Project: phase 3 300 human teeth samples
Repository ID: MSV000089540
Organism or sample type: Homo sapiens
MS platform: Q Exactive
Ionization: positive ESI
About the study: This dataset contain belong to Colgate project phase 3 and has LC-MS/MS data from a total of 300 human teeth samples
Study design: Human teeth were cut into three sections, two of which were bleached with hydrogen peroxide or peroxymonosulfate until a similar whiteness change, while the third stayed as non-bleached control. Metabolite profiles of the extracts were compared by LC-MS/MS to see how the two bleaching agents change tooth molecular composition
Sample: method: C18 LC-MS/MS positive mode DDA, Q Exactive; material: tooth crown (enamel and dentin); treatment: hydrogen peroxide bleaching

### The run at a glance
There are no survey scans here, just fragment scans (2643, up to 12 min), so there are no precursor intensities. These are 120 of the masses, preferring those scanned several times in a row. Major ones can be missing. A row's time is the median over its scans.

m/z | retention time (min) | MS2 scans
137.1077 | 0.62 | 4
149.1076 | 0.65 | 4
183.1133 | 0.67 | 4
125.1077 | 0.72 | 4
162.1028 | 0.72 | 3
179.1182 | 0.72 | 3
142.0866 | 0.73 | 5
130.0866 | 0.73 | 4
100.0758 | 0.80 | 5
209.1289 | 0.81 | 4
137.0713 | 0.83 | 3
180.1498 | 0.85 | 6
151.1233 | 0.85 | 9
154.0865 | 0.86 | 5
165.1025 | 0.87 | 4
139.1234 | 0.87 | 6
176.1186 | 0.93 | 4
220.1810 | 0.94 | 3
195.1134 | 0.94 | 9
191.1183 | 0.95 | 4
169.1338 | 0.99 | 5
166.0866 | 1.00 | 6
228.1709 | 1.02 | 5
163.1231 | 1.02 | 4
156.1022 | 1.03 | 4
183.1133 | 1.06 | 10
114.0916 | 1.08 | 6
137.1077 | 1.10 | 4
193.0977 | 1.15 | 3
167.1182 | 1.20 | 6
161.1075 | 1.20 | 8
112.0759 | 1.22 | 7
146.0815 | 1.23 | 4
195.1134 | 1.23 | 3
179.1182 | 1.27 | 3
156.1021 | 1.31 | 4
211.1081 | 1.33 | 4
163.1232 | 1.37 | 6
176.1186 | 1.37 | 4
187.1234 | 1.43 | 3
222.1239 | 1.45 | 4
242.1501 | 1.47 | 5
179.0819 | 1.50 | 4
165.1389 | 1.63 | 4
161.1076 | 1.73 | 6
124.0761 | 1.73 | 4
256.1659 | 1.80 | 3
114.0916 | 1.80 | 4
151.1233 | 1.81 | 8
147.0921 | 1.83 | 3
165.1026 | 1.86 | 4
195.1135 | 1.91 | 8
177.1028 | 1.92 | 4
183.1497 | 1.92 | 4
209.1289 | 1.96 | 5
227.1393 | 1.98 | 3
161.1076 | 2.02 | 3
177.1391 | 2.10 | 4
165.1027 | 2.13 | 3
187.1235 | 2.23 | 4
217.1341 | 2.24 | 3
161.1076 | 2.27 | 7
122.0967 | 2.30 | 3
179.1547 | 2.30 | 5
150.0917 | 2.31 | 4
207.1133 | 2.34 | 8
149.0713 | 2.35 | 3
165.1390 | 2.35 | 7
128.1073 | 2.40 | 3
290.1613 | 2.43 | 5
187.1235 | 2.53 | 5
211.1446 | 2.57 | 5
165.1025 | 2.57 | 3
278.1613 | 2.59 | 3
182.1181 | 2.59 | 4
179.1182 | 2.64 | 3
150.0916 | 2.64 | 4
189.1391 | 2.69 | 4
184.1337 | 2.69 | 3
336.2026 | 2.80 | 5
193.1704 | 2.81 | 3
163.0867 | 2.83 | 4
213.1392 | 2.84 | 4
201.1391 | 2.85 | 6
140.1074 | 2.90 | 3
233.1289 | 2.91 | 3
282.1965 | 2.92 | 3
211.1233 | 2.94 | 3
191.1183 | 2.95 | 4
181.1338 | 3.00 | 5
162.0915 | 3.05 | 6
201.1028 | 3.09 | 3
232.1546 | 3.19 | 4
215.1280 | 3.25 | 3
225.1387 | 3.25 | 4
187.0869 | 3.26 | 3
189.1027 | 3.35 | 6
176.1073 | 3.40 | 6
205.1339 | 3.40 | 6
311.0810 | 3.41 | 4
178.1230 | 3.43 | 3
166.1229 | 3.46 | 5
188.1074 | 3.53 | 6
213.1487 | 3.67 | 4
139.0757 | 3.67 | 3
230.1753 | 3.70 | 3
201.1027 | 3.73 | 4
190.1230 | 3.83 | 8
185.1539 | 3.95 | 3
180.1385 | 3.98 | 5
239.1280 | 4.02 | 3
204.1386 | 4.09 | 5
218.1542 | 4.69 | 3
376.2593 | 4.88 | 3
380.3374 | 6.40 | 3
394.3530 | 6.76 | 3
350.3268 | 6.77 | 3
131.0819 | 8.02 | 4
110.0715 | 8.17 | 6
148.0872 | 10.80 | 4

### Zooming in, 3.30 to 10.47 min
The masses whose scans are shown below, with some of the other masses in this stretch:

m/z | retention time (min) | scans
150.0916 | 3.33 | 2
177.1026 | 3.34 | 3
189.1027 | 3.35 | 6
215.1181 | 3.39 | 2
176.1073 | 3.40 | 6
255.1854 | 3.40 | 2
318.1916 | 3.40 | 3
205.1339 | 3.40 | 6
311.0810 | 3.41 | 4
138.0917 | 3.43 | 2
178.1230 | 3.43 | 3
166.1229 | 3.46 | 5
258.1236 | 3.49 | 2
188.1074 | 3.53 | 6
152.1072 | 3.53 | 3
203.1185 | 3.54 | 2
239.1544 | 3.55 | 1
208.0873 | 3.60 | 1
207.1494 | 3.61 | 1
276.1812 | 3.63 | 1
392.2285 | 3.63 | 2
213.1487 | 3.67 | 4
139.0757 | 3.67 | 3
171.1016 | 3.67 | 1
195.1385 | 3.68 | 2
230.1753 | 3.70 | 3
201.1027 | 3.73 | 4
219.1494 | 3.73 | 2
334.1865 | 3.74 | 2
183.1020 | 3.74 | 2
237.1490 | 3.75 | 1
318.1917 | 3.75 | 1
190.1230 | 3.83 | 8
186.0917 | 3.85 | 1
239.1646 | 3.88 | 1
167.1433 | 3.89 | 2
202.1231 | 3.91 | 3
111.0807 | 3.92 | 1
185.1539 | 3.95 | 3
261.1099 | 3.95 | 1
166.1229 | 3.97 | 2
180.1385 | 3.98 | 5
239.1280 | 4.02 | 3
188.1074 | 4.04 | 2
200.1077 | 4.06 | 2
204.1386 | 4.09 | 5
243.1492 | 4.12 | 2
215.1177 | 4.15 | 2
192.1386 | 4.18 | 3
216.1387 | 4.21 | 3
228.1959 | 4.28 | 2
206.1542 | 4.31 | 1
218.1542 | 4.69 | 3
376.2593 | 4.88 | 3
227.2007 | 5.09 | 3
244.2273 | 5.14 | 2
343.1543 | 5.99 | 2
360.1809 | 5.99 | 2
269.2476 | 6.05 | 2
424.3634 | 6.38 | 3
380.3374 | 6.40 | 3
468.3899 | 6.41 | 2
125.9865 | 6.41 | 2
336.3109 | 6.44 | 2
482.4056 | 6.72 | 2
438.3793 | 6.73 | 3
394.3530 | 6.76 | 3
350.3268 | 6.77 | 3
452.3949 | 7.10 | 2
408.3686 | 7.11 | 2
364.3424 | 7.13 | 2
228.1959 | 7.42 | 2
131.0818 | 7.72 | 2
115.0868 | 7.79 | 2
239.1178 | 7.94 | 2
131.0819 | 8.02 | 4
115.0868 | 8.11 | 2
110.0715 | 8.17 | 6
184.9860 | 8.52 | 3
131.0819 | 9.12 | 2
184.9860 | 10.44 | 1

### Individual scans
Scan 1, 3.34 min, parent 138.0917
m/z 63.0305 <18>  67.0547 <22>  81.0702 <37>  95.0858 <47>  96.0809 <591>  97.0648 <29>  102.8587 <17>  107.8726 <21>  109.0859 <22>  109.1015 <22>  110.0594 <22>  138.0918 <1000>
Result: C8H12NO+; most likely C8H11NO as [M+H]+. No structure assigned.
Possible structures for C8H11NO [M+H]+ (probability): 0.17 2-Acetyl-1-ethylpyrrole, CCn1cccc1C(C)=O; 0.83 not listed
Annotated peaks: 138.0918 precursor; 97.0648 C6H9O+ loss of C2H3N; 96.0809 C6H10N+ loss of C2H2O; 95.0858 C7H11+ loss of HNCO; 81.0702 C6H9+ loss of C2H3NO

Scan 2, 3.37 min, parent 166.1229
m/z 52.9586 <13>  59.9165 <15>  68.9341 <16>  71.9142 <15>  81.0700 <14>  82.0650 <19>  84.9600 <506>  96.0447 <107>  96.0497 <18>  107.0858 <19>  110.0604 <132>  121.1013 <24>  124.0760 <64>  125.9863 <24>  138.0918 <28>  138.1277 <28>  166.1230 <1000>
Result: Tentative composition C10H16NO+.

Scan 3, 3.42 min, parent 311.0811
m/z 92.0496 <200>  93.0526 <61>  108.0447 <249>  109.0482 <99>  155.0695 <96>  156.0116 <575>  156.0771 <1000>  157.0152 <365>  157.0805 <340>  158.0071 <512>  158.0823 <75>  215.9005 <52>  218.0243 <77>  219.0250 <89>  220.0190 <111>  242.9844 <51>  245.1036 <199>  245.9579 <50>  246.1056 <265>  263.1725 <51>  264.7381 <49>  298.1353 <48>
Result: Likely Sulfadimethoxine, COc1cc(NS(=O)(=O)c2ccc(N)cc2)nc(OC)n1 (C12H14N4O4S, [M+H]+). Likely class: Benzene and substituted derivatives.
Possible structures for C12H14N4O4S [M+H]+ (probability): 0.76 Sulfadimethoxine, COc1cc(NS(=O)(=O)c2ccc(N)cc2)nc(OC)n1; 0.09 sulphamoprine, COc1cc(OC)nc(NS(=O)(=O)c2ccc(N)cc2)n1; 0.05 Sulfadoxine, COc1ncnc(NS(=O)(=O)c2ccc(N)cc2)c1OC; 0.10 not listed
Annotated peaks: 245.1036 C12H13N4O2+ loss of H2O2S; 218.0243 C6H8N3O4S+ (*S(=O)(=O)Nc1cc(OC)nc(OC)n1); 156.0771 C6H10N3O2+ (*Nc1cc(OC)nc(OC)n1); 156.0116 C6H6NO2S+ (*S(=O)(=O)c1ccc(N)cc1); 108.0447 C6H6NO+; 92.0496 C6H6N+ (*c1ccc(N)cc1)

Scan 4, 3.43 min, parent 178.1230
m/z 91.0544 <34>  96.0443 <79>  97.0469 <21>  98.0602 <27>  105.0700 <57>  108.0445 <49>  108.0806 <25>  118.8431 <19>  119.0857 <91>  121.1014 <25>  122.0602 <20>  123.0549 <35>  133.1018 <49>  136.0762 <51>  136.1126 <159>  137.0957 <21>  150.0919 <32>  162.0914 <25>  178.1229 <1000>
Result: C11H16NO+; most likely C11H15NO as [M+H]+. No structure assigned.
Annotated peaks: 178.1229 precursor; 162.0914 C10H12NO+ loss of CH4; 150.0919 C9H12NO+ loss of C2H4; 137.0957 C9H13O+ loss of C2H3N; 136.1126 C9H14N+ loss of C2H2O; 136.0762 C8H10NO+ loss of C3H6; 133.1018 C10H13+ loss of CH3NO; 122.0602 C7H8NO+ loss of C4H8; 121.1014 C9H13+ loss of C2H3NO; 119.0857 C9H11+ loss of C2H5NO; 108.0806 C7H10N+ loss of C4H6O; 108.0445 C6H6NO+ loss of C5H10; 105.0700 C8H9+ loss of C3H7NO; 98.0602 C5H8NO+ loss of C6H8; 96.0443 C5H6NO+ loss of C6H10; 91.0544 C7H7+ loss of C4H9NO

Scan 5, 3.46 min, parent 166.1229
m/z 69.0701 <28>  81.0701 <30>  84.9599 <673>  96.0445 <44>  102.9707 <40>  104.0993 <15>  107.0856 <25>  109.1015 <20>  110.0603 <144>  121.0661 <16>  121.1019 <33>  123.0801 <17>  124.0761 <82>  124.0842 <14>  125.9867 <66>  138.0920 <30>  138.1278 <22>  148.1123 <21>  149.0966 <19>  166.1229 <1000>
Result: Tentative composition C10H16NO+.

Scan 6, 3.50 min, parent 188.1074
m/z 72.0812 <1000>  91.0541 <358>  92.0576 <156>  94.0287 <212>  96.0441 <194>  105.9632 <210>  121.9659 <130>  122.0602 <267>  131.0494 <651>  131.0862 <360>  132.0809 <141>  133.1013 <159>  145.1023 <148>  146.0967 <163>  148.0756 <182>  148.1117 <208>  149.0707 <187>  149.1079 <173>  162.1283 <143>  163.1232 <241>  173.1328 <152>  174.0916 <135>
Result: Tentative composition C12H14NO+.
Annotated peaks: 174.0916 C11H12NO+ loss of CH2; 148.0756 C9H10NO+ loss of C3H4; 146.0967 C10H12N+ loss of C2H2O; 145.1023 C11H13+ loss of HNCO; 133.1013 C10H13+ loss of C2HNO; 132.0809 C9H10N+ loss of C3H4O; 131.0862 C10H11+ loss of C2H3NO; 131.0494 C9H7O+ loss of C3H7N; 122.0602 C7H8NO+ loss of C5H6; 96.0441 C5H6NO+ loss of C7H8; 94.0287 C5H4NO+ loss of C7H10; 91.0541 C7H7+ loss of C5H7NO; 72.0812 C4H10N+

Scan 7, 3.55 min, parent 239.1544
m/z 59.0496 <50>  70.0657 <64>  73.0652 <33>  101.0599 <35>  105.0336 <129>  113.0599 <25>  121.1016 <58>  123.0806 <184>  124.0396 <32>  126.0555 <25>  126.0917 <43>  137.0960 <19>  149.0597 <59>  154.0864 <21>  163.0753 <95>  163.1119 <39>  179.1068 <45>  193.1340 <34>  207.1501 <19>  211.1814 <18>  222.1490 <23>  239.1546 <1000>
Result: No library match. No confident formula. Low-mass fragments fit 73.0652 C4H9O+, 70.0657 C4H8N+, 59.0496 C3H7O+. Possible markers: 70.0657 (proline immonium).

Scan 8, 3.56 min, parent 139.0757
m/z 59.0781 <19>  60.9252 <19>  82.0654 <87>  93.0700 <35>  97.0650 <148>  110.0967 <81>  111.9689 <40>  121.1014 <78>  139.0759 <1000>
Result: C8H11O2+; most likely C8H10O2 as [M+H]+. No structure assigned.

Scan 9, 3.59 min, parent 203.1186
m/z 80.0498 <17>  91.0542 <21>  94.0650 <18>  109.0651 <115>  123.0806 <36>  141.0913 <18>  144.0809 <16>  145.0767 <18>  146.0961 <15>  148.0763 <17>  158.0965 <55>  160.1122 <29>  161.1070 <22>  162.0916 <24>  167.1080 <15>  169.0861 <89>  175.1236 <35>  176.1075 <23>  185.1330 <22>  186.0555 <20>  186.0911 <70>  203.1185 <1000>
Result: Tentative composition C12H15N2O+.
Annotated peaks: 203.1185 precursor; 186.0911 C12H12NO+ loss of NH3; 176.1075 C11H14NO+ loss of HCN; 175.1236 C11H15N2+ loss of CO; 162.0916 C10H12NO+ loss of C2H3N; 161.1070 C10H13N2+ loss of C2H2O; 160.1122 C11H14N+ loss of HNCO; 158.0965 C11H12N+ loss of CH3NO; 148.0763 C9H10NO+ loss of C3H5N; 146.0961 C10H12N+ loss of C2H3NO; 145.0767 C9H9N2+ loss of C3H6O; 144.0809 C10H10N+ loss of C2H5NO; 123.0806 C8H11O+ loss of C4H4N2; 109.0651 C7H9O+ loss of C5H6N2; 94.0650 C6H8N+; 91.0542 C7H7+; 80.0498 C5H6N+

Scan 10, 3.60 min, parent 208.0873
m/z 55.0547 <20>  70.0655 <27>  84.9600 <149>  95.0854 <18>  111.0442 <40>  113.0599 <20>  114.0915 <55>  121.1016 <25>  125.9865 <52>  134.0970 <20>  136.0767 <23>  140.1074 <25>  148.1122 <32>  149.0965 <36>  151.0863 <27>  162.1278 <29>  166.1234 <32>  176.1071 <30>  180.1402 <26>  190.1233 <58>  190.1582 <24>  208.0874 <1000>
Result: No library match. No confident formula. Low-mass fragments fit 148.1122 C10H14N+, 134.0970 C9H12N+, 121.1016 C9H13+, 95.0854 C7H11+, 70.0655 C4H8N+, 55.0547 C4H7+. Possible markers: 70.0655 (proline immonium).

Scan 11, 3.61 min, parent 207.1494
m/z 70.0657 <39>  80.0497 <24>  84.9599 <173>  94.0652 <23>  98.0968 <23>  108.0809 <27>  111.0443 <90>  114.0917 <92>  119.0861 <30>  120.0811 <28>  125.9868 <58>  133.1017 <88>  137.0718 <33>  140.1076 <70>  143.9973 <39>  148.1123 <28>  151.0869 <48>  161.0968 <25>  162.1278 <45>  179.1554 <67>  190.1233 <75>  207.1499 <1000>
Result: Ion formula C12H19N2O+; adduct and structure open.
Annotated peaks: 207.1499 precursor; 190.1233 C12H16NO+ loss of NH3; 179.1554 C11H19N2+ loss of CO; 162.1278 C11H16N+ loss of CH3NO; 161.0968 C11H13O+ loss of CH6N2; 151.0869 C8H11N2O+ loss of C4H8; 148.1123 C10H14N+ loss of C2H5NO; 140.1076 C8H14NO+ loss of C4H5N; 137.0718 C7H9N2O+ loss of C5H10; 133.1017 C10H13+ loss of C2H6N2O; 120.0811 C8H10N+ loss of C4H9NO; 119.0861 C9H11+ loss of C3H8N2O; 114.0917 C6H12NO+ loss of C6H7N; 108.0809 C7H10N+ loss of C5H9NO; 98.0968 C6H12N+; 94.0652 C6H8N+; 80.0497 C5H6N+; 70.0657 C4H8N+

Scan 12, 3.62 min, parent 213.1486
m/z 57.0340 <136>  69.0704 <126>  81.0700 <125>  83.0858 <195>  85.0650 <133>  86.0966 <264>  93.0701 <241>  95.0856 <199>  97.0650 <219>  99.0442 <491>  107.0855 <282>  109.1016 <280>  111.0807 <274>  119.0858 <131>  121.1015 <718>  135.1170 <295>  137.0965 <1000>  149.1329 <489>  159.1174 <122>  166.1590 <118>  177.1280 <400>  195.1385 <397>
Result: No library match. No confident formula. Precursor loses H2O to 195.1385, 2 H2O to 177.1280, 3 H2O to 159.1174, CH2O2 + H2O to 149.1329. Low-mass fragments fit 149.1329 C11H17+, 137.0965 C9H13O+, 135.1170 C10H15+, 121.1015 C9H13+, 111.0807 C7H11O+, 109.1016 C8H13+, 107.0855 C8H11+, 99.0442 C5H7O2+, 97.0650 C6H9O+, 95.0856 C7H11+, 93.0701 C7H9+, 85.0650 C5H9O+, 83.0858 C6H11+, 81.0700 C6H9+, 69.0704 C5H9+, 57.0340 C3H5O+.

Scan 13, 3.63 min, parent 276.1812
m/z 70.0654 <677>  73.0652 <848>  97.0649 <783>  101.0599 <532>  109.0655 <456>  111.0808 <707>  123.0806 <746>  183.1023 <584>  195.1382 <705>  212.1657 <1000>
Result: Ion formula C13H26NO5+; adduct and structure open. A better scan would help confirm this.
Annotated peaks: 212.1657 C12H22NO2+ loss of CH2O2 + H2O; 195.1382 C12H19O2+; 183.1023 C10H15O3+; 123.0806 C8H11O+; 111.0808 C7H11O+; 109.0655 C7H9O+; 101.0599 C5H9O2+; 97.0649 C6H9O+; 73.0652 C4H9O+

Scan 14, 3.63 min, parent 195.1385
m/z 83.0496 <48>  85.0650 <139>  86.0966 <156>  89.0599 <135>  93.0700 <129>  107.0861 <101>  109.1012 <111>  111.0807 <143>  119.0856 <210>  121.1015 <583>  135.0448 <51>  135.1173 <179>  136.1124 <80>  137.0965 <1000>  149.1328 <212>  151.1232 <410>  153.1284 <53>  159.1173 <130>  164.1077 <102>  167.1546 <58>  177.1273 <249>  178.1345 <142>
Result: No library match. No confident formula. Precursor loses H2O to 177.1273, 2 H2O to 159.1173, CH2O2 to 149.1328, C2H4O2 to 135.1173. Low-mass fragments fit 164.1077 C10H14NO+, 153.1284 C10H17O+, 151.1232 C9H15N2+, 149.1328 C11H17+, 137.0965 C9H13O+, 136.1124 C9H14N+, 135.1173 C10H15+, 121.1015 C9H13+, 119.0856 C9H11+, 111.0807 C7H11O+, 109.1012 C8H13+, 107.0861 C8H11+, 93.0700 C7H9+, 89.0599 C4H9O2+, 86.0966 C5H12N+, 85.0650 C5H9O+. Possible markers: 86.0966 (leucine or isoleucine immonium).

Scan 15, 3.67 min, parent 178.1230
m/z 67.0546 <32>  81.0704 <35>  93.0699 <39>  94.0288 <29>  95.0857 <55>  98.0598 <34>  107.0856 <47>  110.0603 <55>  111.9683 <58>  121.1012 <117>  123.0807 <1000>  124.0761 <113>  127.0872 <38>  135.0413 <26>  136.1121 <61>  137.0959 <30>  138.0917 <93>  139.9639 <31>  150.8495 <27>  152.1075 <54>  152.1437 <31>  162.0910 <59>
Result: C11H16NO+; most likely C11H15NO as [M+H]+. No structure assigned.
Annotated peaks: 162.0910 C10H12NO+ loss of CH4; 152.1075 C9H14NO+ loss of C2H2; 138.0917 C8H12NO+ loss of C3H4; 136.1121 C9H14N+ loss of C2H2O; 124.0761 C7H10NO+ loss of C4H6; 123.0807 C8H11O+ loss of C3H5N; 121.1012 C9H13+ loss of C2H3NO; 110.0603 C6H8NO+ loss of C5H8; 107.0856 C8H11+ loss of C3H5NO; 95.0857 C7H11+ loss of C4H5NO

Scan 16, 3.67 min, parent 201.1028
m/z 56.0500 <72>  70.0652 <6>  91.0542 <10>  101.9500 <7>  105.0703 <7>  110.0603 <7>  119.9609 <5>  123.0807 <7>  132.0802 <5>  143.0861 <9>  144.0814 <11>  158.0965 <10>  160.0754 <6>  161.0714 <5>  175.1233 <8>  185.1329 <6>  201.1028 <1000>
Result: Tentative composition C12H13N2O+.
Annotated peaks: 201.1028 precursor; 161.0714 C9H9N2O+ loss of C3H4; 160.0754 C10H10NO+ loss of C2H3N; 158.0965 C11H12N+ loss of HNCO; 144.0814 C10H10N+ loss of C2H3NO; 143.0861 C11H11+ loss of CH2N2O; 132.0802 C9H10N+ loss of C3H3NO; 123.0807 C8H11O+ loss of C4H2N2; 110.0603 C6H8NO+ loss of C6H5N; 105.0703 C8H9+ loss of C4H4N2O; 91.0542 C7H7+; 70.0652 C4H8N+; 56.0500 C3H6N+

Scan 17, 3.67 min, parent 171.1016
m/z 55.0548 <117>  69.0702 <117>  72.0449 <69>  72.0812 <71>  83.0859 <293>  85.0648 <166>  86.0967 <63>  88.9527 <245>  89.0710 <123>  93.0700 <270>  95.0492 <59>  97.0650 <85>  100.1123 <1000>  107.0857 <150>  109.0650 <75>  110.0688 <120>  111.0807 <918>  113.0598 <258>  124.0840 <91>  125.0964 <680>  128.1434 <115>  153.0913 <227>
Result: C9H15O3+; most likely C9H14O3 as [M+H]+. No structure assigned.
Annotated peaks: 153.0913 C9H13O2+ loss of H2O; 125.0964 C8H13O+ loss of CH2O2; 113.0598 C6H9O2+ loss of C3H6O; 111.0807 C7H11O+ loss of C2H4O2; 109.0650 C7H9O+ loss of C2H6O2; 107.0857 C8H11+ loss of CH2O2 + H2O; 97.0650 C6H9O+ loss of C3H6O2; 95.0492 C6H7O+ loss of C3H8O2; 93.0700 C7H9+ loss of C2H6O3; 85.0648 C5H9O+ loss of C4H6O2; 83.0859 C6H11+ loss of C3H4O3; 69.0702 C5H9+; 55.0548 C4H7+

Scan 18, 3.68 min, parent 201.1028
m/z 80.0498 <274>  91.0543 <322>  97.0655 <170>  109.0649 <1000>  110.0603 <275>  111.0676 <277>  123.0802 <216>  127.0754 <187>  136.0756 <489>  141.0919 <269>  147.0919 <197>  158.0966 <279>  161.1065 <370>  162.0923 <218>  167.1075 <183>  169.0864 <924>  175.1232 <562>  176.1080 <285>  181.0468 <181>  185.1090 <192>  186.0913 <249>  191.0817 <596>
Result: Tentative composition C12H13N2O+. A better scan would help confirm this.

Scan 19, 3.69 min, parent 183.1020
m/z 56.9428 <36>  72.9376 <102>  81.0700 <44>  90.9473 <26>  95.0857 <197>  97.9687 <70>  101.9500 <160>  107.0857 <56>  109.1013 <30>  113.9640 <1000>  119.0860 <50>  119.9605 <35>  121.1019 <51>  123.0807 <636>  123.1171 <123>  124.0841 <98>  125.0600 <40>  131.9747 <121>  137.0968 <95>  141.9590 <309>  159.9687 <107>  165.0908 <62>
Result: C10H15O3+; most likely C10H14O3 as [M+H]+. No structure assigned. Some main peaks are unassigned, so the spectrum may be mixed.

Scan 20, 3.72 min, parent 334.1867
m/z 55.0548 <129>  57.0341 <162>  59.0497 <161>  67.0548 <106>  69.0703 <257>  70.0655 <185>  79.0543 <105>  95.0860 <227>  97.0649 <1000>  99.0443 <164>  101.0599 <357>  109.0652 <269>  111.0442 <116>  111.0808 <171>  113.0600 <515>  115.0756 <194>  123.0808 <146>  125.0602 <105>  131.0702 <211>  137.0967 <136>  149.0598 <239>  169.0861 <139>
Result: C15H28NO7+; most likely C15H24O7 as [M+NH4]+. No structure assigned.
Possible structures for C15H24O7 [M+NH4]+ (probability): 0.11 CC1(C)OCC(C2OC(C)(C)OC2C2OC(C)(C)OC2=O)O1; 0.89 not listed
Annotated peaks: 169.0861 C9H13O3+; 149.0598 C9H9O2+; 137.0967 C9H13O+; 131.0702 C6H11O3+; 125.0602 C7H9O2+; 123.0808 C8H11O+; 115.0756 C6H11O2+; 113.0600 C6H9O2+; 111.0808 C7H11O+; 111.0442 C6H7O2+; 109.0652 C7H9O+; 101.0599 C5H9O2+; 99.0443 C5H7O2+; 97.0649 C6H9O+; 95.0860 C7H11+; 79.0543 C6H7+; 69.0703 C5H9+; 67.0548 C5H7+; 59.0497 C3H7O+; 57.0341 C3H5O+; 55.0548 C4H7+

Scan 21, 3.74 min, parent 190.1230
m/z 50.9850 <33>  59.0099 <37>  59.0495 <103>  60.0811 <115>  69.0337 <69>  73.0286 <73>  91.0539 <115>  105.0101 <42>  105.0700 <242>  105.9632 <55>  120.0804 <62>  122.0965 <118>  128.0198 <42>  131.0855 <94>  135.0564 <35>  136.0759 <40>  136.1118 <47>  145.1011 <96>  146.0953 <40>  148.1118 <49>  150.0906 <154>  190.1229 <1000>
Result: C12H16NO+; most likely C12H15NO as [M+H]+. No structure assigned.
Annotated peaks: 190.1229 precursor; 148.1118 C10H14N+ loss of C2H2O; 145.1011 C11H13+ loss of CH3NO; 136.1118 C9H14N+ loss of C3H2O; 136.0759 C8H10NO+ loss of C4H6; 131.0855 C10H11+ loss of C2H5NO; 122.0965 C8H12N+ loss of C4H4O; 120.0804 C8H10N+ loss of C4H6O; 105.0700 C8H9+ loss of C4H7NO; 91.0539 C7H7+ loss of C5H9NO; 69.0337 C4H5O+; 60.0811 C3H10N+; 59.0495 C3H7O+

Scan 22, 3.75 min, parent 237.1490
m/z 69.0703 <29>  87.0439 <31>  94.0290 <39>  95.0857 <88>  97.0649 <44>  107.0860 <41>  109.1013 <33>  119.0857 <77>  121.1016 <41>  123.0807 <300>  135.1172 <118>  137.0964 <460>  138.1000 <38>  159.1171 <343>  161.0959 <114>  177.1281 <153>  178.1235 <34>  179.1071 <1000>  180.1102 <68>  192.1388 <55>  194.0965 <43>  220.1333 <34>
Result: C14H21O3+; most likely C14H20O3 as [M+H]+. No structure assigned.
Possible structures for C14H20O3 [M+H]+ (probability): 0.47 CC(=O)C=C(C)C12OOC(C=C1C)CC2(C)C; 0.12 CC(=O)C=C(C)C12OC1(C)C1OC1CC2(C)C; 0.10 4-[5-(4-oxopentan-2-yl)furan-2-yl]pentan-2-one, CC(=O)CC(C)c1ccc(C(C)CC(C)=O)o1; 0.31 not listed
Annotated peaks: 179.1071 C11H15O2+ loss of C3H6O; 177.1281 C12H17O+ loss of C2H4O2; 161.0959 C11H13O+ loss of C3H8O2; 159.1171 C12H15+ loss of C2H6O3; 137.0964 C9H13O+; 135.1172 C10H15+; 123.0807 C8H11O+; 121.1016 C9H13+; 119.0857 C9H11+; 107.0860 C8H11+; 97.0649 C6H9O+; 95.0857 C7H11+

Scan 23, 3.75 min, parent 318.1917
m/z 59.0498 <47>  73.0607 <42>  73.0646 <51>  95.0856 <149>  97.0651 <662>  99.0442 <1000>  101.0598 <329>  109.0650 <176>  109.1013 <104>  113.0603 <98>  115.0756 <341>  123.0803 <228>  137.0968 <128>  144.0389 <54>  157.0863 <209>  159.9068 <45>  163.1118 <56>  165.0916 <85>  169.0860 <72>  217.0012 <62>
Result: C15H28NO6+; most likely C15H24O6 as [M+NH4]+. No structure assigned.
Possible structures for C15H24O6 [M+NH4]+ (probability): 0.11 CC=COC1C(C2COC(C)(C)O2)OC2OC(C)(C)OC21; 0.89 not listed
Annotated peaks: 169.0860 C9H13O3+; 165.0916 C10H13O2+; 163.1118 C11H15O+; 157.0863 C8H13O3+; 137.0968 C9H13O+; 123.0803 C8H11O+; 115.0756 C6H11O2+; 113.0603 C6H9O2+; 109.1013 C8H13+; 109.0650 C7H9O+; 101.0598 C5H9O2+; 99.0442 C5H7O2+; 97.0651 C6H9O+; 95.0856 C7H11+; 73.0646 C4H9O+; 59.0498 C3H7O+

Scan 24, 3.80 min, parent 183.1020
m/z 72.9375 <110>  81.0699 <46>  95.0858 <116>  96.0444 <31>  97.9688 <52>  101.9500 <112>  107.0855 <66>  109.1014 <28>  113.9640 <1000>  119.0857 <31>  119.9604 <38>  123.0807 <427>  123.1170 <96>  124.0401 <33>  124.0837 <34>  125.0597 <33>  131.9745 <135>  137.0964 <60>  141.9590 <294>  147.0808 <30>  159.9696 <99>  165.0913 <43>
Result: C10H15O3+; most likely C10H14O3 as [M+H]+. No structure assigned. Some main peaks are unassigned, so the spectrum may be mixed.

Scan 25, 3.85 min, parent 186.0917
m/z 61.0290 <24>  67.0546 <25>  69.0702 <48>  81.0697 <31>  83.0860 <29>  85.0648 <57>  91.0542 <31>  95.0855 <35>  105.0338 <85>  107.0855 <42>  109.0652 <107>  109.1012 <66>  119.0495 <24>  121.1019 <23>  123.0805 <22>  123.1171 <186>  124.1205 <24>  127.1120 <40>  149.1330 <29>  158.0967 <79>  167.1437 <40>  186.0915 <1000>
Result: Tentative composition C12H12NO+. Another ion of the same compound would help confirm this.

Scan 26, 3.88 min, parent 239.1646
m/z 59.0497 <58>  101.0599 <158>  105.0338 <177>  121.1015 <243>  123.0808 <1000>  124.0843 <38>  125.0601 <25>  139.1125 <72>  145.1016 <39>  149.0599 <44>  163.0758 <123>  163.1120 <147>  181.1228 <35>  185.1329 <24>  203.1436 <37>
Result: C14H23O3+; most likely C14H22O3 as [M+H]+. No structure assigned.
Annotated peaks: 163.1120 C11H15O+ loss of C3H8O2; 139.1125 C9H15O+; 123.0808 C8H11O+; 121.1015 C9H13+; 105.0338 C7H5O+; 101.0599 C5H9O2+; 59.0497 C3H7O+

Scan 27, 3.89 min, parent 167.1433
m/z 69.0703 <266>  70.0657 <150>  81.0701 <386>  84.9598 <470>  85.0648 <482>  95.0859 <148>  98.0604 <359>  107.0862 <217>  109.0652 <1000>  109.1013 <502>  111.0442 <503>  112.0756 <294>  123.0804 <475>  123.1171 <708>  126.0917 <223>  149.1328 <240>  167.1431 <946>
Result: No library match. No confident formula. Precursor loses H2O to 149.1328. Low-mass fragments fit 149.1328 C11H17+, 123.1171 C9H15+, 123.0804 C8H11O+, 109.1013 C8H13+, 109.0652 C7H9O+, 107.0862 C8H11+, 95.0859 C7H11+, 85.0648 C5H9O+, 81.0701 C6H9+, 69.0703 C5H9+.

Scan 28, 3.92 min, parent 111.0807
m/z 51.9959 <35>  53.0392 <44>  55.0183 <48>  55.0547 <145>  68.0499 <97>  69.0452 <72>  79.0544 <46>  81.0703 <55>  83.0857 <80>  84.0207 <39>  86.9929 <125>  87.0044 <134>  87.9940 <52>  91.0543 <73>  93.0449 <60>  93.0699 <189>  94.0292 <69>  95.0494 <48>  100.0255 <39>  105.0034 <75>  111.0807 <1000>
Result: C7H11O+; most likely C7H10O as [M+H]+. No structure assigned.

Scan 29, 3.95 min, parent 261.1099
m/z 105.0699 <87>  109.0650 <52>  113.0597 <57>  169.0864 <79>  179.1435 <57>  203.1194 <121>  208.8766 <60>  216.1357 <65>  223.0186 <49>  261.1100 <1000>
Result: Ion formula C13H18NaO4+; adduct and structure open. A better scan would help confirm this.

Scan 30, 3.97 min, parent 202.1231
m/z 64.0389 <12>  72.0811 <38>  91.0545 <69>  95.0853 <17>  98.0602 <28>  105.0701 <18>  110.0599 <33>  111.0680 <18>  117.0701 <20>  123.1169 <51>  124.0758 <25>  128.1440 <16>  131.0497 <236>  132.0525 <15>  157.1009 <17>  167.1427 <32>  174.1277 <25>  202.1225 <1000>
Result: Tentatively 1-Cinnamoylpyrrolidine, O=C(C=Cc1ccccc1)N1CCCC1 or a related isomer (C13H15NO, [M+H]+).
Possible structures for C13H15NO [M+H]+ (probability): 0.24 1-Cinnamoylpyrrolidine, O=C(C=Cc1ccccc1)N1CCCC1; 0.76 not listed
Annotated peaks: 202.1225 precursor; 174.1277 C12H16N+ loss of CO; 157.1009 C12H13+ loss of CH3NO; 131.0497 C9H7O+ loss of C4H9N; 124.0758 C7H10NO+ loss of C6H6; 117.0701 C9H9+ loss of C4H7NO; 110.0599 C6H8NO+ loss of C7H8; 105.0701 C8H9+ loss of C5H7NO; 98.0602 C5H8NO+; 95.0853 C7H11+; 91.0545 C7H7+; 72.0811 C4H10N+

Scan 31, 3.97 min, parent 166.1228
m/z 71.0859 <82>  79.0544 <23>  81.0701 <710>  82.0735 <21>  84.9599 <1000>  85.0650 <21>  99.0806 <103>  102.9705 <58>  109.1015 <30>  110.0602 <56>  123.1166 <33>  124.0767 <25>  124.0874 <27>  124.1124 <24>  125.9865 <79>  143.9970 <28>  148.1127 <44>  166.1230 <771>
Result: Tentative composition C10H16NO+.

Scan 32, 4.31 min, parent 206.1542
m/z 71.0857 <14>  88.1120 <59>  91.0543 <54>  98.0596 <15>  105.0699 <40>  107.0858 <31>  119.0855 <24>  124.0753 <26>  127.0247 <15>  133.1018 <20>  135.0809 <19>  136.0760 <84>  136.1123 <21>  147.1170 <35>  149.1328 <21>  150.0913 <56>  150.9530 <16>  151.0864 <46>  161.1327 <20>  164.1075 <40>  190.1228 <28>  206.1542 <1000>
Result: Tentative composition C13H20NO+.
Possible structures for C13H19NO [M+H]+ (probability): 0.04 2,2,4,6,7-pentamethyl-3H-1-benzofuran-5-amine, Cc1c(C)c2c(c(C)c1N)CC(C)(C)O2; 0.04 N-(2-methylbutyl)-2-phenylacetamide, CCC(C)CNC(=O)Cc1ccccc1; 0.03 2-[4-(2-methylpropyl)phenyl]propanamide, CC(C)Cc1ccc(C(C)C(N)=O)cc1; 0.89 not listed
Annotated peaks: 206.1542 precursor; 190.1228 C12H16NO+ loss of CH4; 164.1075 C10H14NO+ loss of C3H6; 161.1327 C12H17+ loss of CH3NO; 150.0913 C9H12NO+ loss of C4H8; 149.1328 C11H17+ loss of C2H3NO; 147.1170 C11H15+ loss of C2H5NO; 136.1123 C9H14N+ loss of C4H6O; 136.0760 C8H10NO+ loss of C5H10; 135.0809 C9H11O+ loss of C4H9N; 133.1018 C10H13+ loss of C3H7NO; 124.0753 C7H10NO+ loss of C6H10; 119.0855 C9H11+ loss of C4H9NO; 107.0858 C8H11+ loss of C5H9NO; 105.0699 C8H9+; 98.0596 C5H8NO+; 91.0543 C7H7+; 88.1120 C5H14N+; 71.0857 C5H11+

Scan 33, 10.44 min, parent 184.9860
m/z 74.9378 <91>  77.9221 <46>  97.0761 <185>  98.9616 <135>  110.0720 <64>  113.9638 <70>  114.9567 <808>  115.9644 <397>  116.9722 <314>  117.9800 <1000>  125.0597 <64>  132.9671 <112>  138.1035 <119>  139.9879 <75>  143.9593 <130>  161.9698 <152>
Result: Likely inorganic or metal-containing ion.

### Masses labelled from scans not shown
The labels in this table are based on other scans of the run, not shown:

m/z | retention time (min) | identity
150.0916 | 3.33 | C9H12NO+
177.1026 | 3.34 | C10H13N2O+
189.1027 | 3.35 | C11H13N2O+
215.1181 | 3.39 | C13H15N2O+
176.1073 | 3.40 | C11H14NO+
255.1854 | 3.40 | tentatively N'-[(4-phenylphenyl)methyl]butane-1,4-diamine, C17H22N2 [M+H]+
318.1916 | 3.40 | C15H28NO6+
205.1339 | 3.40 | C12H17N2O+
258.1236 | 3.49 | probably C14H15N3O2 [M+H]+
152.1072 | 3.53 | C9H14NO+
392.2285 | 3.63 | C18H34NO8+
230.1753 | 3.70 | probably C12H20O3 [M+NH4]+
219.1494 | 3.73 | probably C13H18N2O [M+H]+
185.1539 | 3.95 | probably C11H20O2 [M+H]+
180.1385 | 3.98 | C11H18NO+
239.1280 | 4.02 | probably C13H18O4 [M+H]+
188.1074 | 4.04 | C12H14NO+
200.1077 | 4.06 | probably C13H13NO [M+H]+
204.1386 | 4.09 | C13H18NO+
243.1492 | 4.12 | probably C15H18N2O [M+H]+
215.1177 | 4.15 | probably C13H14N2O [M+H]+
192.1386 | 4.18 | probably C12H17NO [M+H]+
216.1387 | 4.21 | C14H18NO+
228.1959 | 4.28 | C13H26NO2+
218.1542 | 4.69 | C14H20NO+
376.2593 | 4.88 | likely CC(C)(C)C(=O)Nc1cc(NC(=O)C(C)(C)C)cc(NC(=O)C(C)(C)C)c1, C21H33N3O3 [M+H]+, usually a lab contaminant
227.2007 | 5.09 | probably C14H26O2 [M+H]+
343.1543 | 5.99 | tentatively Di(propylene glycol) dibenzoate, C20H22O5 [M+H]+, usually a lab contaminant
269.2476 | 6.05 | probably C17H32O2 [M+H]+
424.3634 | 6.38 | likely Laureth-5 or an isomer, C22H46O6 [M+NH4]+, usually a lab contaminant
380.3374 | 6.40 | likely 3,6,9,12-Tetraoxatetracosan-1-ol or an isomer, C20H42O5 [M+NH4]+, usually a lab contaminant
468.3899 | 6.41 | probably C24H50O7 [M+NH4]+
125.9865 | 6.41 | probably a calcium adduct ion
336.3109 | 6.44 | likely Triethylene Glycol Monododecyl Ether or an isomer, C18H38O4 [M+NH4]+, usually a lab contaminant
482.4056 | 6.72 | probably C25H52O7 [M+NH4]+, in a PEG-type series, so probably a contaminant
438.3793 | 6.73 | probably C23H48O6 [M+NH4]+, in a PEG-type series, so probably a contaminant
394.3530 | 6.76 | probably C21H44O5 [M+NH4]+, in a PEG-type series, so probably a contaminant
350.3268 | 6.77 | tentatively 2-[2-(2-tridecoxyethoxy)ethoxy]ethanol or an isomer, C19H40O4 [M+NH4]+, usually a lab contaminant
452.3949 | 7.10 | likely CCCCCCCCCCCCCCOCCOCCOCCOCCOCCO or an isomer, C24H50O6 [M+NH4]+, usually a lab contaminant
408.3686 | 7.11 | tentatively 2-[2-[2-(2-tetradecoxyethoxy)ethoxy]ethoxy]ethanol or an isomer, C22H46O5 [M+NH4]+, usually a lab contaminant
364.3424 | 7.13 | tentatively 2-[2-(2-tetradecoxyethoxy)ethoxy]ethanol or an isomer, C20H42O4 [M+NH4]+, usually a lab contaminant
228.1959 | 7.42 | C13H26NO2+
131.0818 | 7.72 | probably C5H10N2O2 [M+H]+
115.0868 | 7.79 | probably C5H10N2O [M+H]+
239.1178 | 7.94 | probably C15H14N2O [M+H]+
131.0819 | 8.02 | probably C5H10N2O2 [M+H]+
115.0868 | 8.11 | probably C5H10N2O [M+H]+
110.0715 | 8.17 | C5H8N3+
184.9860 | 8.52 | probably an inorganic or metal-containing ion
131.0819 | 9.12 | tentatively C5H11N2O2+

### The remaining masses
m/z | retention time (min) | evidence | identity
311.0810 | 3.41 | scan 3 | likely Sulfadimethoxine, C12H14N4O4S [M+H]+, often an added standard
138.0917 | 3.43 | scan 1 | probably C8H11NO [M+H]+
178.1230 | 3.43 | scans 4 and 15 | probably C11H15NO [M+H]+
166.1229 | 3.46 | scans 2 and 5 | tentatively C10H16NO+
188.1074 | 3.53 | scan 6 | tentatively C12H14NO+
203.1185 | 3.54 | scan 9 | tentatively C12H15N2O+
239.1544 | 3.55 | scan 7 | no label
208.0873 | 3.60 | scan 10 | no label
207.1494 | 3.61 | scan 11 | C12H19N2O+
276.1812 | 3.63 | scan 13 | probably C13H26NO5+
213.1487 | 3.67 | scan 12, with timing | probably [M+H]+ of the molecule that gives 230.1753 (C12H20O3)
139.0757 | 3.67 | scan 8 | probably C8H10O2 [M+H]+
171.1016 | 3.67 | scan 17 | probably C9H14O3 [M+H]+
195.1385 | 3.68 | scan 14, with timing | probably [M+H-H2O]+ of the molecule that gives 230.1753 (C12H20O3)
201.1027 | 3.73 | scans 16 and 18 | tentatively C12H13N2O+
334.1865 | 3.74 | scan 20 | probably C15H24O7 [M+NH4]+
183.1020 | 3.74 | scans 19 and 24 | probably C10H14O3 [M+H]+ (the spectrum may be mixed)
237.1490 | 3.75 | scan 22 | probably C14H20O3 [M+H]+
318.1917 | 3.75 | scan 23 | probably C15H24O6 [M+NH4]+
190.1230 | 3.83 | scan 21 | probably C12H15NO [M+H]+
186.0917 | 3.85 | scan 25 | tentatively C12H12NO+
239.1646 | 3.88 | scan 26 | probably C14H22O3 [M+H]+
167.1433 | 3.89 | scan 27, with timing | probably [M+H-H2O]+ of the molecule that gives 185.1539 (C11H20O2)
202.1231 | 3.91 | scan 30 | tentatively 1-Cinnamoylpyrrolidine or an isomer, C13H15NO [M+H]+
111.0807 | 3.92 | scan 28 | probably C7H10O [M+H]+
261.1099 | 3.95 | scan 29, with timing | probably [M+Na]+ of the molecule that gives 239.1280 (C13H18O4)
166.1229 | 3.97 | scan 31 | tentatively C10H16NO+
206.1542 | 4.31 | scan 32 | tentatively C13H20NO+
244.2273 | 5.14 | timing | probably [M+NH4]+ of the molecule that gives 227.2007 (C14H26O2)
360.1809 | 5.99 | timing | probably [M+NH4]+ of the molecule that gives 343.1543 (tentatively Di(propylene glycol) dibenzoate), usually a lab contaminant
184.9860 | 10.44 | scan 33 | probably an inorganic or metal-containing ion

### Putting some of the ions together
- At 3.70 min, 3 masses probably come from one molecule, C12H20O3: 230.1753 [M+NH4]+, 213.1487 [M+H]+ and 195.1385 [M+H-H2O]+.
- At 3.95 min, 2 masses probably come from one molecule, C11H20O2: 185.1539 [M+H]+ and 167.1433 [M+H-H2O]+.
- At 4.02 min, 2 masses probably come from one molecule, C13H18O4: 239.1280 [M+H]+ and 261.1099 [M+Na]+.
- At 5.09 min, 2 masses probably come from one molecule, C14H26O2: 227.2007 [M+H]+ and 244.2273 [M+NH4]+.
- At 5.99 min, 2 masses probably come from one molecule, tentatively Di(propylene glycol) dibenzoate (C20H22O5), usually a lab contaminant: 343.1543 [M+H]+ and 360.1809 [M+NH4]+.